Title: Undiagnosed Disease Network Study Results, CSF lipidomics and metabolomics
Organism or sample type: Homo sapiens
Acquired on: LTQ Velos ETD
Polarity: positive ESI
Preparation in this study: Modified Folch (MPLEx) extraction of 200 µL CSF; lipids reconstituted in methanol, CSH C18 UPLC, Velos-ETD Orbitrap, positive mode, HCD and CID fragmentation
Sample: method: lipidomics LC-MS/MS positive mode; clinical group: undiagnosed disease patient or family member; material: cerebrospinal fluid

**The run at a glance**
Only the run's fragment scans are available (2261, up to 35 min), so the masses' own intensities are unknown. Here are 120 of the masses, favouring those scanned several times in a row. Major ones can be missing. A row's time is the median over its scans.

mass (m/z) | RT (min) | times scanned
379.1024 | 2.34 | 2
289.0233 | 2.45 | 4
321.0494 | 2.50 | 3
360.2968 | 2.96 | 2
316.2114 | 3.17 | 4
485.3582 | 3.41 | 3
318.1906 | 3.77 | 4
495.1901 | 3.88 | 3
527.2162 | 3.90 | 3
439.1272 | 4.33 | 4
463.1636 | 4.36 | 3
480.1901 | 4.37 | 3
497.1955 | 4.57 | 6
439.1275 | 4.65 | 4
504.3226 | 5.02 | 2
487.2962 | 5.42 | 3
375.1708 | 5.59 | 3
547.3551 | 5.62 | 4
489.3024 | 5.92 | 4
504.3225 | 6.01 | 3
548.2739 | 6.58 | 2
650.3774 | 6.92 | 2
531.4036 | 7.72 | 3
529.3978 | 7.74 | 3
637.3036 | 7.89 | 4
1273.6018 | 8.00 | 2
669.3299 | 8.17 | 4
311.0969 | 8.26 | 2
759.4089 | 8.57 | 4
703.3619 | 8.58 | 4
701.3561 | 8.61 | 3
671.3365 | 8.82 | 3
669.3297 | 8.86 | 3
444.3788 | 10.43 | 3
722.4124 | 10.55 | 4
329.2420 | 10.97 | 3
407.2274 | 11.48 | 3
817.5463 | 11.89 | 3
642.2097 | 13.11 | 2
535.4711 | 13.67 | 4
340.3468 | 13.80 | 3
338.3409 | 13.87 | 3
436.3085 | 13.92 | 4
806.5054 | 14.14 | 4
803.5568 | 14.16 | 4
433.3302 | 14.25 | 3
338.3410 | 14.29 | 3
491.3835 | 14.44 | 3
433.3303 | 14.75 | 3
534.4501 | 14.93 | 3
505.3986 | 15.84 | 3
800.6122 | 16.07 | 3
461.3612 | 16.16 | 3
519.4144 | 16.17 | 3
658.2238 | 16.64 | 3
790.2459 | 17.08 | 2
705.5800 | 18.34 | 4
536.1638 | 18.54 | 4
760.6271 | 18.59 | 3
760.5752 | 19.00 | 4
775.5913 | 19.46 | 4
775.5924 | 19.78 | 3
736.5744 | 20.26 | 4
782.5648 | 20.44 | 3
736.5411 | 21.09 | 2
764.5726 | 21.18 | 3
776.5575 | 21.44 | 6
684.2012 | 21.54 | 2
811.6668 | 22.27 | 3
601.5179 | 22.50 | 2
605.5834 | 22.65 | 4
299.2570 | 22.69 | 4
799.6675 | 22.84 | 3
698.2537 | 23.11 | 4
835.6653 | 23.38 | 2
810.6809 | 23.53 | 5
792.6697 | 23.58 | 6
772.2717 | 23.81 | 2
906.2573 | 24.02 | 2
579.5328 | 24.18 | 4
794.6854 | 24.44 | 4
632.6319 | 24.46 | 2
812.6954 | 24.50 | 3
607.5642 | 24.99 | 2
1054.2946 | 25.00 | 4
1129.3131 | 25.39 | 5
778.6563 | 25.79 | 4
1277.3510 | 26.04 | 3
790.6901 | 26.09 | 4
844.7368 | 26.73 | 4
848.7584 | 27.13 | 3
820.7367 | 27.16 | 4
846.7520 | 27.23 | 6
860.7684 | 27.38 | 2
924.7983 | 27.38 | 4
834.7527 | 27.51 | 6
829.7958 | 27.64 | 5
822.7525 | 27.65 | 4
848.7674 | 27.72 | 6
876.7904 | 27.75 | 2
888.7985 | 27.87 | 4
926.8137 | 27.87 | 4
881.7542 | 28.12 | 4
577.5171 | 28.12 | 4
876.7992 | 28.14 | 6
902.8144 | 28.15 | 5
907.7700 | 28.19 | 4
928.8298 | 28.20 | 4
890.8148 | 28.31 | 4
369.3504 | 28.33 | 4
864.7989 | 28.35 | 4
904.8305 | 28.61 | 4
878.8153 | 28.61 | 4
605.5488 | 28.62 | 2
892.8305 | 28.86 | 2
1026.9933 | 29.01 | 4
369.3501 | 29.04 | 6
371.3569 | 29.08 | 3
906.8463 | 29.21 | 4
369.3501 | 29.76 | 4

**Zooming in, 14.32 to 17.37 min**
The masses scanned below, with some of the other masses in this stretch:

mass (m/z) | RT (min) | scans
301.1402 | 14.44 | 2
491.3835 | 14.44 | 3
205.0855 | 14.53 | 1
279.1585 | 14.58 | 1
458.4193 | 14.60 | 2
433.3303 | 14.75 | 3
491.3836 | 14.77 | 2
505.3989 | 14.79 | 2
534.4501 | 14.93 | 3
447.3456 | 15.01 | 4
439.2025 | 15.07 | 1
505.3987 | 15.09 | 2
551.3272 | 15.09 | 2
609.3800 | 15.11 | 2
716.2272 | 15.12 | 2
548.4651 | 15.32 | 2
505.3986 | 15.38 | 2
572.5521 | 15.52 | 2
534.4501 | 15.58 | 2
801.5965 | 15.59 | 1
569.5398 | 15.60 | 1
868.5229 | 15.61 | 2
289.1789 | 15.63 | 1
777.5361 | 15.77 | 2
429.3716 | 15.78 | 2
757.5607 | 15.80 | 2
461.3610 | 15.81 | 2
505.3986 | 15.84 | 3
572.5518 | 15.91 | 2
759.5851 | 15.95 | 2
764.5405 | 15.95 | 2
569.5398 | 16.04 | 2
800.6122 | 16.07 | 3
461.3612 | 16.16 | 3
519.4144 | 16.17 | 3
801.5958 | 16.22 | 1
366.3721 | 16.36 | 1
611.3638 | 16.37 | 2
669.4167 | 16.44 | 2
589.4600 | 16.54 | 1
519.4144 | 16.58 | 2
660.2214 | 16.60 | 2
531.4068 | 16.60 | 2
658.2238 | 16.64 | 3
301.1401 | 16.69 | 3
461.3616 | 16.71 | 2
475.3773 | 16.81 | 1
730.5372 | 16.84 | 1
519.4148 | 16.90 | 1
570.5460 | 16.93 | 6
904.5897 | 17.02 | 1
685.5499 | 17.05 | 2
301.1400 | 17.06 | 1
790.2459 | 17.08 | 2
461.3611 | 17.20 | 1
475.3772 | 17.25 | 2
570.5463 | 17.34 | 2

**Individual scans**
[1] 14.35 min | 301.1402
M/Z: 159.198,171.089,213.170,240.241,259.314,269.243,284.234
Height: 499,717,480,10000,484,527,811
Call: Ion formula probably C16H22NaO4+. This scan alone may not settle the call.

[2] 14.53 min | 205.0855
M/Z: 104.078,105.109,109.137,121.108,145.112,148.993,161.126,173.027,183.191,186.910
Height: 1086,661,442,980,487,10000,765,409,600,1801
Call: Ion formula probably C12H13O3+. This scan alone may not settle the call. Much of the strong signal is not assigned to this ion.

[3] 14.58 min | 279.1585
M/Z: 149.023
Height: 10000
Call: Likely formula C16H22O4 ([M+H]+, ion C16H23O4+). Likely class: Benzene and substituted derivatives.
Peaks:
  149.023 = C8H5O3+ (loss of C8H18O)
Chance of each structure for C16H22O4 [M+H]+:
  Dibutyl phthalate, CCCCOC(=O)c1ccccc1C(=O)OCCCC: 0.29
  Diisobutyl phthalate, CC(C)COC(=O)c1ccccc1C(=O)OCC(C)C: 0.08
  Octyl hydrogen phthalate, CCCCCCCCOC(=O)c1ccccc1C(=O)O: 0.07
  none of these: 0.56

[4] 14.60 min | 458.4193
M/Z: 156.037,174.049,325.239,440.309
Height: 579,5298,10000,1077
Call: The ion is C27H56NO4+. This scan alone may not settle the call. Much of the strong signal is not assigned to this ion.

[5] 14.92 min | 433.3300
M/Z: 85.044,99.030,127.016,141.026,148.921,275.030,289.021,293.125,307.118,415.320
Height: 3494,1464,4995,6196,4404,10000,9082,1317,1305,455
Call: Ion formula probably C27H45O4+. This scan alone may not settle the call. Much of the strong signal is not assigned to this ion.

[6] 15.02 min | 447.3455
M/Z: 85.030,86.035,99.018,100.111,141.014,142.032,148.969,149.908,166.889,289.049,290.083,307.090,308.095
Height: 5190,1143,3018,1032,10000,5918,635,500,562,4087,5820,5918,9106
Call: Ion formula probably C28H47O4+. This scan alone may not settle the call. Much of the strong signal is not assigned to this ion.

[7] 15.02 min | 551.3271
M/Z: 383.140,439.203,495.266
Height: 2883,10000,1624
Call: Tentatively bis(2,4-ditert-butylphenyl) phenyl phosphate, CC(C)(C)c1ccc(OP(=O)(Oc2ccccc2)Oc2ccc(C(C)(C)C)cc2C(C)(C)C)c(C(C)(C)C)c1 (C34H47O4P, [M+H]+). Likely class: Organic phosphoric acids and derivatives.
Peaks:
  383.140 = C22H24O4P+ (loss of C12H24)
  439.203 = C26H32O4P+ (loss of C8H16)
  495.266 = C30H40O4P+ (loss of C4H8)
Chance of each structure for C34H47O4P [M+H]+:
  bis(2,4-ditert-butylphenyl) phenyl phosphate, CC(C)(C)c1ccc(OP(=O)(Oc2ccccc2)Oc2ccc(C(C)(C)C)cc2C(C)(C)C)c(C(C)(C)C)c1: 0.55
  none of these: 0.45

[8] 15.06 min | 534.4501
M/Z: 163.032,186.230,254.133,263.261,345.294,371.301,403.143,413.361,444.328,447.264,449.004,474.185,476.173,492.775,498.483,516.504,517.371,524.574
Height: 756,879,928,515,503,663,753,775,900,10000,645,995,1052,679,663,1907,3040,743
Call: Ion formula probably C33H60NO4+. This scan alone may not settle the call. Much of the strong signal is not assigned to this ion.

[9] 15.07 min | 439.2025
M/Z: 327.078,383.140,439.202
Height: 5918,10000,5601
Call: Likely formula C26H31O4P ([M+H]+, ion C26H32O4P+).
Peaks:
  327.078 = C18H16O4P+ (loss of C8H16)
  383.140 = C22H24O4P+ (loss of C4H8)
  439.202 = C26H32O4P+ (precursor)

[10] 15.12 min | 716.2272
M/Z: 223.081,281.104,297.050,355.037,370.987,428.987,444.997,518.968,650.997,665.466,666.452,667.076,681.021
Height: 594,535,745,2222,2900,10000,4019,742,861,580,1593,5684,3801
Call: Reads as siloxane background ion. This scan alone may not settle the call.

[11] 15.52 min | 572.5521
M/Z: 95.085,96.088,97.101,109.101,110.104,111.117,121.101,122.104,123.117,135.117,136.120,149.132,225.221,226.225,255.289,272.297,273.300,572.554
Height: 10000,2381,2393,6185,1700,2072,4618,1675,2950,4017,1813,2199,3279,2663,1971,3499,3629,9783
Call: Low-mass fragments fit 149.132 C11H17+, 135.117 C10H15+, 123.117 C9H15+, 121.101 C9H13+, 111.117 C8H15+, 109.101 C8H13+, 97.101 C7H13+, 95.085 C7H11+. No formula scored well. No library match.

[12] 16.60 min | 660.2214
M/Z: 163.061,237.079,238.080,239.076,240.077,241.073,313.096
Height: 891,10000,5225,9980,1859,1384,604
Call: No formula scored well. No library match.

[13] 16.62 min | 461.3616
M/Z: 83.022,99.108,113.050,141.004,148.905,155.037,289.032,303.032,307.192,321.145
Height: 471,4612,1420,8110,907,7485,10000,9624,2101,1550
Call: The ion is C29H49O4+. This scan alone may not settle the call. Much of the strong signal is not assigned to this ion.

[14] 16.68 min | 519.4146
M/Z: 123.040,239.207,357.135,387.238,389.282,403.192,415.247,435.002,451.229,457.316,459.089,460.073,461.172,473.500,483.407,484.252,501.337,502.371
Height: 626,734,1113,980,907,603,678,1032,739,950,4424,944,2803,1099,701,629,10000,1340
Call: Ion formula probably C31H55N2O4+. This scan alone may not settle the call. Much of the strong signal is not assigned to this ion.

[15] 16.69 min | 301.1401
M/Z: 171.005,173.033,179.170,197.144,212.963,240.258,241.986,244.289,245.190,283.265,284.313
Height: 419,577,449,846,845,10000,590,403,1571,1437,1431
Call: The ion is C16H22NaO4+. Another ion of the same compound would help confirm this.

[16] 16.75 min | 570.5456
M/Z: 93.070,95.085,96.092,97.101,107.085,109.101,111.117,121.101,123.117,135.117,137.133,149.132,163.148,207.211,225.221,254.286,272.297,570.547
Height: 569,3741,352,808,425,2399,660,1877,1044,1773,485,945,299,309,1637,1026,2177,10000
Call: Low-mass fragments fit 163.148 C12H19+, 149.132 C11H17+, 137.133 C10H17+, 135.117 C10H15+, 123.117 C9H15+, 121.101 C9H13+, 111.117 C8H15+, 109.101 C8H13+, 107.085 C8H11+, 97.101 C7H13+, 95.085 C7H11+, 93.070 C7H9+. No formula scored well. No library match.

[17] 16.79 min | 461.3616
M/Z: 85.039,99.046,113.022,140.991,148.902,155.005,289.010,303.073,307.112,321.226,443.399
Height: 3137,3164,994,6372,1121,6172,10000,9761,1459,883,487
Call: The ion is C29H49O4+. This scan alone may not settle the call. Much of the strong signal is not assigned to this ion.

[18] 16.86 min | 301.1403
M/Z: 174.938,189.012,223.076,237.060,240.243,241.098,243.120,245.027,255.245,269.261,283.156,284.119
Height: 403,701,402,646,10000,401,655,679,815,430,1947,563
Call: The ion is C16H22NaO4+. Another ion of the same compound would help confirm this.

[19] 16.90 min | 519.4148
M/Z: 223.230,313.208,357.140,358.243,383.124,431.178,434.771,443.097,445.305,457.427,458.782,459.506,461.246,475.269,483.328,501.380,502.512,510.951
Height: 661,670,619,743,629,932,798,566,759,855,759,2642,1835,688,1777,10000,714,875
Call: Ion formula probably C31H55N2O4+. This scan alone may not settle the call.
Peaks:
  501.380 = C31H51NO4+•

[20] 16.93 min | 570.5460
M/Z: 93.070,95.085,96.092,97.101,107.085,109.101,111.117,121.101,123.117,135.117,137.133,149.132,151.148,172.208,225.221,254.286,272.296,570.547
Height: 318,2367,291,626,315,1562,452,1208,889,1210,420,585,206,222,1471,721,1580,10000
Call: Low-mass fragments fit 151.148 C11H19+, 149.132 C11H17+, 137.133 C10H17+, 135.117 C10H15+, 123.117 C9H15+, 121.101 C9H13+, 111.117 C8H15+, 109.101 C8H13+, 107.085 C8H11+, 97.101 C7H13+, 95.085 C7H11+, 93.070 C7H9+. No formula scored well. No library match.

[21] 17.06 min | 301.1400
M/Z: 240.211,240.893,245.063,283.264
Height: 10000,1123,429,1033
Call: The ion is C16H22NaO4+. Another ion of the same compound would help confirm this.

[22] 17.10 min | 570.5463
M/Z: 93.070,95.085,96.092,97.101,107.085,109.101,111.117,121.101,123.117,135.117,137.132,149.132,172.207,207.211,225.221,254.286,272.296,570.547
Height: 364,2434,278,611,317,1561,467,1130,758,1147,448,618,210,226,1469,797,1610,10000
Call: Low-mass fragments fit 149.132 C11H17+, 137.132 C10H17+, 135.117 C10H15+, 123.117 C9H15+, 121.101 C9H13+, 111.117 C8H15+, 109.101 C8H13+, 107.085 C8H11+, 97.101 C7H13+, 95.085 C7H11+, 93.070 C7H9+. No formula scored well. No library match.

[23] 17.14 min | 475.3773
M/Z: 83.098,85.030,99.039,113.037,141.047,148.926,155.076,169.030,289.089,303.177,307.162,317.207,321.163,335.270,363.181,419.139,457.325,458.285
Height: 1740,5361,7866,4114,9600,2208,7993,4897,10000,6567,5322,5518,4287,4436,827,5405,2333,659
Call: Ion formula probably C30H51O4+. This scan alone may not settle the call. Much of the strong signal is not assigned to this ion.

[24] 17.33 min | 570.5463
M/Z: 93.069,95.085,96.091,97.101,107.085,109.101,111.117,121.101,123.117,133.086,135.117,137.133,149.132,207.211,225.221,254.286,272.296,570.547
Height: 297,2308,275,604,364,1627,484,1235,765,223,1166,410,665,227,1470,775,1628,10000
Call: Low-mass fragments fit 149.132 C11H17+, 137.133 C10H17+, 135.117 C10H15+, 133.086 C6H13O3+, 123.117 C9H15+, 121.101 C9H13+, 111.117 C8H15+, 109.101 C8H13+, 107.085 C8H11+, 97.101 C7H13+, 95.085 C7H11+, 93.069 C7H9+. No formula scored well. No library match.

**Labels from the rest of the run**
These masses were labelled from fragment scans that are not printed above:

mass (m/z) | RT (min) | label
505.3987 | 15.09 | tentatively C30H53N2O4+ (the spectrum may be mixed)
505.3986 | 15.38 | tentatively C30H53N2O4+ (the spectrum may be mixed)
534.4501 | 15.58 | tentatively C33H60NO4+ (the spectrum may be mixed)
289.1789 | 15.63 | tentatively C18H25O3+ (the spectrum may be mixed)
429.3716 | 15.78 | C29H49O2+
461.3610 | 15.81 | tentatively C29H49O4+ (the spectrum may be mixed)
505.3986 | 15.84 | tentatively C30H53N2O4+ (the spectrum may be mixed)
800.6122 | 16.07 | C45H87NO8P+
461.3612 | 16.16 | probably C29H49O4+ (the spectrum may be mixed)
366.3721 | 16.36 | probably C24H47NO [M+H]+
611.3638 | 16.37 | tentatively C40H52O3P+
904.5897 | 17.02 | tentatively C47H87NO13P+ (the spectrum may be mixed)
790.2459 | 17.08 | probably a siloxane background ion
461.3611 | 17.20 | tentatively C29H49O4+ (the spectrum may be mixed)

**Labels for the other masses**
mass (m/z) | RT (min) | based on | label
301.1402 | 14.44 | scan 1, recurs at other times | tentatively C16H22NaO4+ (perhaps background, or a peak's tail)
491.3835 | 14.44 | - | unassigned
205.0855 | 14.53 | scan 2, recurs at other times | tentatively C12H13O3+ (the spectrum may be mixed) (perhaps background, or a peak's tail)
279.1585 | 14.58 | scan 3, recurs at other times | probably C16H22O4 [M+H]+ (perhaps background, or a peak's tail)
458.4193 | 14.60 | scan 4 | probably C27H56NO4+ (the spectrum may be mixed)
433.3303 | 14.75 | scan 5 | tentatively C27H45O4+ (the spectrum may be mixed)
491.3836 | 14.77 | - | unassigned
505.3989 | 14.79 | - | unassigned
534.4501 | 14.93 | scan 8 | tentatively C33H60NO4+ (the spectrum may be mixed)
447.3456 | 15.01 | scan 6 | tentatively C28H47O4+ (the spectrum may be mixed)
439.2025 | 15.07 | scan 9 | probably C26H31O4P [M+H]+
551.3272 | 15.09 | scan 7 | tentatively bis(2,4-ditert-butylphenyl) phenyl phosphate, C34H47O4P [M+H]+, usually a lab contaminant
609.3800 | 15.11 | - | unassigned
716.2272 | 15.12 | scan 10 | probably a siloxane background ion
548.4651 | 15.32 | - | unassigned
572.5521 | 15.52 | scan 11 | unassigned
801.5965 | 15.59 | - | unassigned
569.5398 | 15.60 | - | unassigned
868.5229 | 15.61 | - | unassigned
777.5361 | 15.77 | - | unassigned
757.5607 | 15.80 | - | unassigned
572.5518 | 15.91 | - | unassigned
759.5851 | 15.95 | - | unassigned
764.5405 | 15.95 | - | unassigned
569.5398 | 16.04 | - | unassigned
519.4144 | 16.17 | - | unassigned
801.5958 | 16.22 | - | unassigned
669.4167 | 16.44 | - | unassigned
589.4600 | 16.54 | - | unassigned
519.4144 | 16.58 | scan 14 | tentatively C31H55N2O4+ (the spectrum may be mixed)
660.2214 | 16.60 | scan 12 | unassigned
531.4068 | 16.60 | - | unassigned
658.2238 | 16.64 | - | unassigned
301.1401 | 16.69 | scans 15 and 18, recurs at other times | probably C16H22NaO4+ (perhaps background, or a peak's tail)
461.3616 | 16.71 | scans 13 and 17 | probably C29H49O4+ (the spectrum may be mixed)
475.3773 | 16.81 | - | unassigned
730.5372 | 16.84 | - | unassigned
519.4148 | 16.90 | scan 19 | tentatively C31H55N2O4+
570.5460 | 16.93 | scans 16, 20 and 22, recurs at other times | unassigned (perhaps background, or a peak's tail)
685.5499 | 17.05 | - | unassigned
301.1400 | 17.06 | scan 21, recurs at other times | probably C16H22NaO4+ (perhaps background, or a peak's tail)
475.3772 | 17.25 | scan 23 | tentatively C30H51O4+ (the spectrum may be mixed)
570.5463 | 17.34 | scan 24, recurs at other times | unassigned (perhaps background, or a peak's tail)